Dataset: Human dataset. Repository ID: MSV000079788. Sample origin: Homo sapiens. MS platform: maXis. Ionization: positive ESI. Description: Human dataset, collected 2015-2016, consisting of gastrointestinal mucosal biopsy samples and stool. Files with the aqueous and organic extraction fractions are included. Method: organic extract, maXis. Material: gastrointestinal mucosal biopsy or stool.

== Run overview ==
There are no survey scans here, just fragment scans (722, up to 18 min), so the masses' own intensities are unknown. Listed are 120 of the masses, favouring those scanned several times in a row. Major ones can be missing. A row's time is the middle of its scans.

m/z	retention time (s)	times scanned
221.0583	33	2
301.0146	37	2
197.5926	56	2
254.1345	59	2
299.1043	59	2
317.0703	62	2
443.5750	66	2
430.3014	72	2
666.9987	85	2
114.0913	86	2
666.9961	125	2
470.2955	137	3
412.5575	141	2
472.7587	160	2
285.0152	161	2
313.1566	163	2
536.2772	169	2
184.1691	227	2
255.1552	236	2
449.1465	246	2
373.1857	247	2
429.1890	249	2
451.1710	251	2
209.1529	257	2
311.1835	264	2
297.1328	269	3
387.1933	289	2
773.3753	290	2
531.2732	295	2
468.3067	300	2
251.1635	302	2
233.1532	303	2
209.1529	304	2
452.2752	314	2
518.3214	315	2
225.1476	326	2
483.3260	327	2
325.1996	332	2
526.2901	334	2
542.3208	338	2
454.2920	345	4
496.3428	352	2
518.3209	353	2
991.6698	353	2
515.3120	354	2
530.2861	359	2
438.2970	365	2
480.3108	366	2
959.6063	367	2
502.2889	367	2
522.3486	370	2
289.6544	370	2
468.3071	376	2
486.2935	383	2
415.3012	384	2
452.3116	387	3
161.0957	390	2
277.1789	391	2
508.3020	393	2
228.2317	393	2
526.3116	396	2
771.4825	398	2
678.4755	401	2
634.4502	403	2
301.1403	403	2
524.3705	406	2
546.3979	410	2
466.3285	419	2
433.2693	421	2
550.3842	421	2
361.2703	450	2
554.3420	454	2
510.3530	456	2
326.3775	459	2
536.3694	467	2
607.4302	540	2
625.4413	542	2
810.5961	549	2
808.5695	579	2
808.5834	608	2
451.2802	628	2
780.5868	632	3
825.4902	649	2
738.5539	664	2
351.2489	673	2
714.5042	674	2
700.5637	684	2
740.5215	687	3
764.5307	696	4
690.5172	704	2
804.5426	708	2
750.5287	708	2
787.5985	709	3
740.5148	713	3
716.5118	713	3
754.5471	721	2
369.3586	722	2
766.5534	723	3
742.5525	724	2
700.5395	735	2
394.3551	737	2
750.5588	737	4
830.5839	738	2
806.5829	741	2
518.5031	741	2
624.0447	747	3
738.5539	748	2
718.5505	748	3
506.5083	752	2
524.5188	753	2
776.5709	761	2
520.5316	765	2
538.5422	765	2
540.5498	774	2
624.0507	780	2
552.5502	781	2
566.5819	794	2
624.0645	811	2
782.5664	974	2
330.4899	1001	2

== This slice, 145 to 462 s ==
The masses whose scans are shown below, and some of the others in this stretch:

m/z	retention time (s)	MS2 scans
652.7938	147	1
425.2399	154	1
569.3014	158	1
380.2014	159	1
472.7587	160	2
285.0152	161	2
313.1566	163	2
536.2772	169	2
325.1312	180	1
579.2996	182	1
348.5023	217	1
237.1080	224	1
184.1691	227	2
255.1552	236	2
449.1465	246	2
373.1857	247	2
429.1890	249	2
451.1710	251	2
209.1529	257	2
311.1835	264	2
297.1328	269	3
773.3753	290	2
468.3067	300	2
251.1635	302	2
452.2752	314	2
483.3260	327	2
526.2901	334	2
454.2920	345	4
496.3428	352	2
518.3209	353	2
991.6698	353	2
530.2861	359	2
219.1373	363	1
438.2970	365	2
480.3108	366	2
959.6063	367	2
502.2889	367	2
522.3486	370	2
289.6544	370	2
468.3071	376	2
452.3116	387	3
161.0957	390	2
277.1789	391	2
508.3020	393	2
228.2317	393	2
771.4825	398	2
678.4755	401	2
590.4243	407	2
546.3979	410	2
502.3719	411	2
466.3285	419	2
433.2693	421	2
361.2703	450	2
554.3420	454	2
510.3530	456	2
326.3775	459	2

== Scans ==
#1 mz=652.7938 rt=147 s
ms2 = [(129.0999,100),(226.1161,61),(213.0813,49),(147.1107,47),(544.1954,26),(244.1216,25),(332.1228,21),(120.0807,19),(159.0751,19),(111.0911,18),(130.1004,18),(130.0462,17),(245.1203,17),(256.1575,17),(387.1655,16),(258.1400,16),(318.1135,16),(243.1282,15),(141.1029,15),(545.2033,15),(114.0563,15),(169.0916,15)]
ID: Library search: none. Formula: undetermined. By mass alone: 141.1029 C7H13N2O+, 120.0807 C8H10N+, 111.0911 C6H11N2+. Possible markers: 120.0807 (phenylalanine immonium).

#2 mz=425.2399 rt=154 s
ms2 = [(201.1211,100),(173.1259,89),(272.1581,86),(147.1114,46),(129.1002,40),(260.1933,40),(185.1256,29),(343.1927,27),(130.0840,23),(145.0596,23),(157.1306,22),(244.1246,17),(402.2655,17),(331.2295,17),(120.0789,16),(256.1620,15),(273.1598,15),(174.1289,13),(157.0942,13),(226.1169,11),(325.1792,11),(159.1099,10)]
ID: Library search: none. Formula: undetermined. By mass alone: 147.1114 C6H15N2O2+, 145.0596 C5H9N2O3+.

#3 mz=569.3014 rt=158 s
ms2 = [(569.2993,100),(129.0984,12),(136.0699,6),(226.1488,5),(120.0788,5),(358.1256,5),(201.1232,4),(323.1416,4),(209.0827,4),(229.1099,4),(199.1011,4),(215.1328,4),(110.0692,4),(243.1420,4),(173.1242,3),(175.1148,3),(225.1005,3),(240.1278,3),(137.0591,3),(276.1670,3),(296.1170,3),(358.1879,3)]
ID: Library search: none. Formula: undetermined.

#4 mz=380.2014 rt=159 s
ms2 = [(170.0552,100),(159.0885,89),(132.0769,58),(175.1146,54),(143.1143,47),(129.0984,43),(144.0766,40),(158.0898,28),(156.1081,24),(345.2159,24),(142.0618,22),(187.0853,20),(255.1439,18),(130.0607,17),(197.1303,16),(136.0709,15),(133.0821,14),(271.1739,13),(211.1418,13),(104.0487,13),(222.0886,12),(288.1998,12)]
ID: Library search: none. Formula: undetermined.

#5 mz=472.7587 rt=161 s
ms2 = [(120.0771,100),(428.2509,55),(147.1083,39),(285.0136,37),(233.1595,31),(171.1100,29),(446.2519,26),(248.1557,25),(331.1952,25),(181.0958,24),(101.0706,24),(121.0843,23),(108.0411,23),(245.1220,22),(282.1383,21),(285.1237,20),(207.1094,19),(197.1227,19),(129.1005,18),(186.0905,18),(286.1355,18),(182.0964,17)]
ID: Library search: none. Formula: undetermined. By mass alone: 121.0843 C5H13O3+, 101.0706 C4H9N2O+.

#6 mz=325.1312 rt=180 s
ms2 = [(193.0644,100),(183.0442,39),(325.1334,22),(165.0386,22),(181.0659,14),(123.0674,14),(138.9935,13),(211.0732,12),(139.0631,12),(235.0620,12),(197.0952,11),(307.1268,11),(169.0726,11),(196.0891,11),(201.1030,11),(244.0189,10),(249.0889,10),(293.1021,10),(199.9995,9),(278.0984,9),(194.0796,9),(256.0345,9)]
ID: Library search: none. Tentative formulas, best first: C15H22N2O4P+ 0.09. Mass differences fit C5H7NO3 to 196.0891.

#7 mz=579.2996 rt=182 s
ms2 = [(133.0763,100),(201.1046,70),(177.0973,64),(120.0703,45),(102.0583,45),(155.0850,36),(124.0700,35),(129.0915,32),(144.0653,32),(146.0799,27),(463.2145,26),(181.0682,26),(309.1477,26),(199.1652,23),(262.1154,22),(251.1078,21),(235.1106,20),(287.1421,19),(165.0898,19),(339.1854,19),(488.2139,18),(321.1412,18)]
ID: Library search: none. Formula: undetermined. By mass alone: 155.0850 C12H11+, 146.0799 C6H12NO3+, 144.0653 C6H10NO3+, 129.0915 C7H13O2+.

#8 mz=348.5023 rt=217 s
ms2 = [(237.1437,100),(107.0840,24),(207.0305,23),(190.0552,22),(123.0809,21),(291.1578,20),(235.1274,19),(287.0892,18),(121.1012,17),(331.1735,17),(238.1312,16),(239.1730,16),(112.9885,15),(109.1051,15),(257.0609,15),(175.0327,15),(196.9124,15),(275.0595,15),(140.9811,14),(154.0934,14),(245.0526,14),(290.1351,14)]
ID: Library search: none. Formula: undetermined. By mass alone: 123.0809 C8H11O+, 121.1012 C9H13+.

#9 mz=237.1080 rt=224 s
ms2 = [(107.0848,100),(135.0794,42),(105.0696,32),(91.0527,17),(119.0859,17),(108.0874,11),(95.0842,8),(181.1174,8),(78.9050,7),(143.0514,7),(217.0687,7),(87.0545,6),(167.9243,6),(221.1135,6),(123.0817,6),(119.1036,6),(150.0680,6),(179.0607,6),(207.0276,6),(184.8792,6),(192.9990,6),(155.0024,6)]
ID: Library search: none. Tentative formulas, best first: C9H13N6O2+ 0.21. By mass alone: 119.0859 C9H11+, 87.0545 C3H7N2O+.

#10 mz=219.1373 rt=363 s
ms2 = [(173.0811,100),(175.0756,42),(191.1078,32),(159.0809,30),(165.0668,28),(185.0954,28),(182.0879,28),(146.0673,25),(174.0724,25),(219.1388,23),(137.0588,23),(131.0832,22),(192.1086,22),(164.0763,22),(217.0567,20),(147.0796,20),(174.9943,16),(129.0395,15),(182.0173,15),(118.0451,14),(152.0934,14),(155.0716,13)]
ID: Ion C14H19O2+, likely [M+H]+ of C14H18O2; structure open. Much of the strong signal is not assigned to this ion.

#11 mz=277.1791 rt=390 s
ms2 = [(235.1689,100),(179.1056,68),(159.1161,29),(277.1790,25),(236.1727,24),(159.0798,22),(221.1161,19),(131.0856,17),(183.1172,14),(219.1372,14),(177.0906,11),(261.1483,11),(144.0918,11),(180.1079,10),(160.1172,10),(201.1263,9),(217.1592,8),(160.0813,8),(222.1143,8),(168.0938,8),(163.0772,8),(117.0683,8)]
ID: Ion C17H25O3+, likely [M+H]+ of C17H24O3; structure open.
Peak formulas, by exact mass:
  m/z 117.0683 C9H9+
  m/z 131.0856 C10H11+
  m/z 159.0798 C11H11O+
  m/z 159.1161 C12H15+
  m/z 177.0906 C11H13O2+
  m/z 179.1056 C11H15O2+
  m/z 183.1172 C14H15+
  m/z 201.1263 C14H17O+
  m/z 217.1592 C15H21O+
  m/z 219.1372 C14H19O2+
  m/z 221.1161 C13H17O3+
  m/z 235.1689 C15H23O2+
  m/z 261.1483 C16H21O3+
  m/z 277.1790 C17H25O3+ precursor

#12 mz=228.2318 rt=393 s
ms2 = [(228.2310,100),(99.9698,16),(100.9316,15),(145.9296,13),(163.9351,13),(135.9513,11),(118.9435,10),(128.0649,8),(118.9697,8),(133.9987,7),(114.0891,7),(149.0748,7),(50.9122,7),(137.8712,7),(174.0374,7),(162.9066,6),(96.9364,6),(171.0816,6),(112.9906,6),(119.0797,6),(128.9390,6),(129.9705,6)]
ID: Best ion formula, uncertain: C14H30NO+.

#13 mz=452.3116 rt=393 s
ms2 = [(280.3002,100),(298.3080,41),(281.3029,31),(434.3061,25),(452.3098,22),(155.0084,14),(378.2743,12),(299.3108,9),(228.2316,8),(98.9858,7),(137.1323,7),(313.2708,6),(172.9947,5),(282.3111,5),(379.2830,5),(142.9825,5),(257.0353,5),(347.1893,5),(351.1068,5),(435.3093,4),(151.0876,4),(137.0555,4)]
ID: Probably LPE O-17:1, C22H46NO6P, as [M+H]+.
Peak formulas, by exact mass:
  m/z 137.1323 C10H17+
  m/z 228.2316 C14H30NO+
  m/z 280.3002 C19H38N+
  m/z 298.3080 C19H40NO+
  m/z 313.2708 C19H37O3+
  m/z 378.2743 C19H41NO4P+
  m/z 452.3098 C22H47NO6P+ precursor

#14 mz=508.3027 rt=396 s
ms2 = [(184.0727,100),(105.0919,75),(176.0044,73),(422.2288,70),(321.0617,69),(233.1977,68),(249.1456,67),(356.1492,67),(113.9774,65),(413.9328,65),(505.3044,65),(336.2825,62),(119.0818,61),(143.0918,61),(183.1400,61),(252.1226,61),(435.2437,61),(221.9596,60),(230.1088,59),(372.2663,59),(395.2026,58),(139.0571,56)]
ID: Best ion formula, uncertain: C24H47NO8P+. This scan alone may not settle the call.

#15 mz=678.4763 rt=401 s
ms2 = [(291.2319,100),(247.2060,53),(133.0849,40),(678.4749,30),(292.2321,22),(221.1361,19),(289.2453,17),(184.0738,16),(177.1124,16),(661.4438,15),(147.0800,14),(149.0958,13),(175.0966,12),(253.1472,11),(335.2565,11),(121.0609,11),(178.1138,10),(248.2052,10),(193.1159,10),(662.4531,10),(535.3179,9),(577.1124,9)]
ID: Ion C35H68NO11+, likely [M+NH4]+ of C35H64O11; structure open.
Peak formulas, by exact mass:
  m/z 133.0849 C6H13O3+
  m/z 147.0800 C10H11O+
  m/z 149.0958 C10H13O+
  m/z 175.0966 C8H15O4+
  m/z 177.1124 C8H17O4+
  m/z 221.1361 C10H21O5+
  m/z 247.2060 C17H27O+
  m/z 291.2319 C19H31O2+
  m/z 335.2565 C21H35O3+
  m/z 678.4749 C35H68NO11+ precursor
Candidates for C35H64O11 [M+NH4]+, with the chance of each:
  CCCCCCCCCc1ccc(OCCOCCOCCOCCOCCOCCOCCOCCOCCOCCO)cc1 (0.26)
  CCCCCCC(C)(C)c1ccc(OCCOCCOCCOCCOCCOCCOCCOCCOCCOCCO)cc1 (0.16)
  CC(C)CC(C)CC(C)c1ccc(OCCOCCOCCOCCOCCOCCOCCOCCOCCOCCO)cc1 (0.04)
  something else (0.54)

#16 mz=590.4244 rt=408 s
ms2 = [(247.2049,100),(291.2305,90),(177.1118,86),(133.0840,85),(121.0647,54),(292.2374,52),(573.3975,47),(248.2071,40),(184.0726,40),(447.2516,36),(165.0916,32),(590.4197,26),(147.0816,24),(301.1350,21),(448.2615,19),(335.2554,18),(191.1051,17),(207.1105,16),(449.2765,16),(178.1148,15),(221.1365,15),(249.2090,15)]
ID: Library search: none. Formula: undetermined. Mass differences fit NH3 to 573.3975.

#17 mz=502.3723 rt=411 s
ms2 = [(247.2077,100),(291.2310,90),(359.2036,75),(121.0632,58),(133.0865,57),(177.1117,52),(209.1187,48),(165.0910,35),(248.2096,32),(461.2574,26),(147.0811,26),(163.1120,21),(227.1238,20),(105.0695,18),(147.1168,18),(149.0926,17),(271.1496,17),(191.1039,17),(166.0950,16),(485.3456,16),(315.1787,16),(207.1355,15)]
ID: Best ion formula, uncertain: C27H52NO7+.

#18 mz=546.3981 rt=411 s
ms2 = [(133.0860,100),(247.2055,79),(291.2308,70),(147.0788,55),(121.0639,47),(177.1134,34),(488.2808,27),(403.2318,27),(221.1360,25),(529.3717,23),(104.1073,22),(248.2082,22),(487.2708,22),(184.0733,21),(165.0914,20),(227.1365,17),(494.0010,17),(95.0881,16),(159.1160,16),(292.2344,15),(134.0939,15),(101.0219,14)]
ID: Best ion formula, uncertain: C29H56NO8+.
Peak formulas, by exact mass:
  m/z 101.0219 C4H5O3+
  m/z 121.0639 C8H9O+
  m/z 147.0788 C10H11O+
  m/z 159.1160 C12H15+
  m/z 165.0914 C10H13O2+
  m/z 247.2055 C17H27O+
  m/z 291.2308 C19H31O2+
  m/z 403.2318 C20H35O8+
  m/z 529.3717 C29H53O8+

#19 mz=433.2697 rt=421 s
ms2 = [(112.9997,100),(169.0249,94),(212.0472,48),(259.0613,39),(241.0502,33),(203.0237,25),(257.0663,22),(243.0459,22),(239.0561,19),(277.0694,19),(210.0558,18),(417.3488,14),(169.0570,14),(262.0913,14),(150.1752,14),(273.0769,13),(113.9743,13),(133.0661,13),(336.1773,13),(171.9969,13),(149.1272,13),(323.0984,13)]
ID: Best ion formula, uncertain: C22H42O6P+. This scan alone may not settle the call. Much of the strong signal is not assigned to this ion.

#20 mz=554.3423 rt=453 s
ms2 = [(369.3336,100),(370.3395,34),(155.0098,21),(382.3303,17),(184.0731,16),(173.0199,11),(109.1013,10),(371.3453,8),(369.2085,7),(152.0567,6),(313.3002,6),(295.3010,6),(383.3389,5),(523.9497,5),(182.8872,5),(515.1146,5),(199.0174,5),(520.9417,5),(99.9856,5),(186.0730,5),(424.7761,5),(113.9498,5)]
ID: Probably LPS 20:0, C26H52NO9P, as [M+H]+.
Peak formulas, by exact mass:
  m/z 109.1013 C8H13+
  m/z 155.0098 C3H8O5P+
  m/z 173.0199 C3H10O6P+
  m/z 184.0731 C5H15NO4P+
  m/z 295.3010 C20H39O+
  m/z 369.3336 C23H45O3+
  m/z 382.3303 C23H44NO3+

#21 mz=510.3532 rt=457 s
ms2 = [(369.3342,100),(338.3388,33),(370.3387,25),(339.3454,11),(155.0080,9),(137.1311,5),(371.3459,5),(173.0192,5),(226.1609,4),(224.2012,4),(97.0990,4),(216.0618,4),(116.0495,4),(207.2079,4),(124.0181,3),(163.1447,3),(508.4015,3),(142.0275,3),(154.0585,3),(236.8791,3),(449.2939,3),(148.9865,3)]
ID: Fragments are those of a lysophosphatidylethanolamine. Mass fits LPE 20:0, C25H52NO7P, as [M+H]+.
Peak formulas, by exact mass:
  m/z 137.1311 C10H17+
  m/z 173.0192 C3H10O6P+
  m/z 338.3388 C22H44NO+
  m/z 369.3342 C23H45O3+

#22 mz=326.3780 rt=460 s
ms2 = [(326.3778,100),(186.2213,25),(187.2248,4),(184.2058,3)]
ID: [M]+ of C22H48N: Didecyl-dimethylammonium, CCCCCCCCCC[N+](C)(C)CCCCCCCCCC, or an isomer much like it. Likely class: Organonitrogen compounds.
Peak formulas, by exact mass:
  m/z 184.2058 C12H26N+
  m/z 186.2213 C12H28N+
  m/z 326.3778 C22H48N+ precursor
Candidates for C22H48N [M]+, with the chance of each:
  Didecyl-dimethylammonium, CCCCCCCCCC[N+](C)(C)CCCCCCCCCC (0.48)
  something else (0.52)

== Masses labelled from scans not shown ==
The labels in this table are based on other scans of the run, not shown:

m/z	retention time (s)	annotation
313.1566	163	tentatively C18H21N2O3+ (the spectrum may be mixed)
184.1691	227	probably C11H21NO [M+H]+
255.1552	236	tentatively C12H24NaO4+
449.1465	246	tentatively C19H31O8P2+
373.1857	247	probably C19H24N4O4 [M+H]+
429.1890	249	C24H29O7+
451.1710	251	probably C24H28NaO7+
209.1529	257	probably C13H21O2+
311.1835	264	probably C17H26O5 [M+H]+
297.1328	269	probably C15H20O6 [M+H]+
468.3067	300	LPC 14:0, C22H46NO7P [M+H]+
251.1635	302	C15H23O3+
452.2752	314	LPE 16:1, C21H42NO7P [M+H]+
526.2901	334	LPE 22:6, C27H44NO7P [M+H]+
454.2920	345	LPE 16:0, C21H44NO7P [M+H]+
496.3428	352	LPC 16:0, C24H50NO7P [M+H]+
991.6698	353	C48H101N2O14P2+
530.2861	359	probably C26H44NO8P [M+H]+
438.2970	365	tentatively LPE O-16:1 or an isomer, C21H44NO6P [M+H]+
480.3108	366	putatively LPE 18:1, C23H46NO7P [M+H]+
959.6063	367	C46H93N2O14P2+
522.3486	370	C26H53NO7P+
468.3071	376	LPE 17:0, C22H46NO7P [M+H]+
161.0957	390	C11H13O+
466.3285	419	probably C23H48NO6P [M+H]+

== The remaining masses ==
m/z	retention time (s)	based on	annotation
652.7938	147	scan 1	unassigned
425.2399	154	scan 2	unassigned
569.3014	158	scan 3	unassigned
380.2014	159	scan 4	unassigned
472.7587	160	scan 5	unassigned
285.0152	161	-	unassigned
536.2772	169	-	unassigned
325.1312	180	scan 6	unassigned
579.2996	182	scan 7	unassigned
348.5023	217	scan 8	unassigned
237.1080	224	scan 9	unassigned
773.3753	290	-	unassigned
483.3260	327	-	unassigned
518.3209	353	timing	probably [M+Na]+ of the molecule that gives 496.3428 (LPC 16:0)
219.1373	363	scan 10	probably C14H18O2 [M+H]+ (the spectrum may be mixed)
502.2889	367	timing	probably [M+Na]+ of the molecule that gives 480.3108 (putatively LPE 18:1)
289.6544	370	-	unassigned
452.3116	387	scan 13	likely LPE O-17:1, C22H46NO6P [M+H]+
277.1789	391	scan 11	probably C17H24O3 [M+H]+
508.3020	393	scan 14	tentatively C24H47NO8P+
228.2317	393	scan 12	tentatively C14H30NO+
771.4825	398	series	probably a PEG-type polymer or detergent, in a series with steps of C2H4O
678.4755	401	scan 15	probably C35H64O11 [M+NH4]+, in a PEG-type series, so probably a contaminant
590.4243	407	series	probably a PEG-type polymer or detergent, in a series with steps of C2H4O
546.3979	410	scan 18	tentatively C29H56NO8+, in a PEG-type series, so probably a contaminant
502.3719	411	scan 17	tentatively C27H52NO7+, in a PEG-type series, so probably a contaminant
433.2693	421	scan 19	tentatively C22H42O6P+ (the spectrum may be mixed)
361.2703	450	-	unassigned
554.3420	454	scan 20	likely LPS 20:0, C26H52NO9P [M+H]+
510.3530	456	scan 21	LPE 20:0, C25H52NO7P [M+H]+
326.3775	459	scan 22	Didecyl-dimethylammonium or an isomer, C22H48N [M]+, usually a lab contaminant

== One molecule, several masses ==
- At 352 s, 2 masses probably come from one molecule, LPC 16:0 (C24H50NO7P): 496.3428 [M+H]+ and 518.3209 [M+Na]+.
- At 366 s, 2 masses probably come from one molecule, putatively LPE 18:1 (C23H46NO7P): 480.3108 [M+H]+ and 502.2889 [M+Na]+.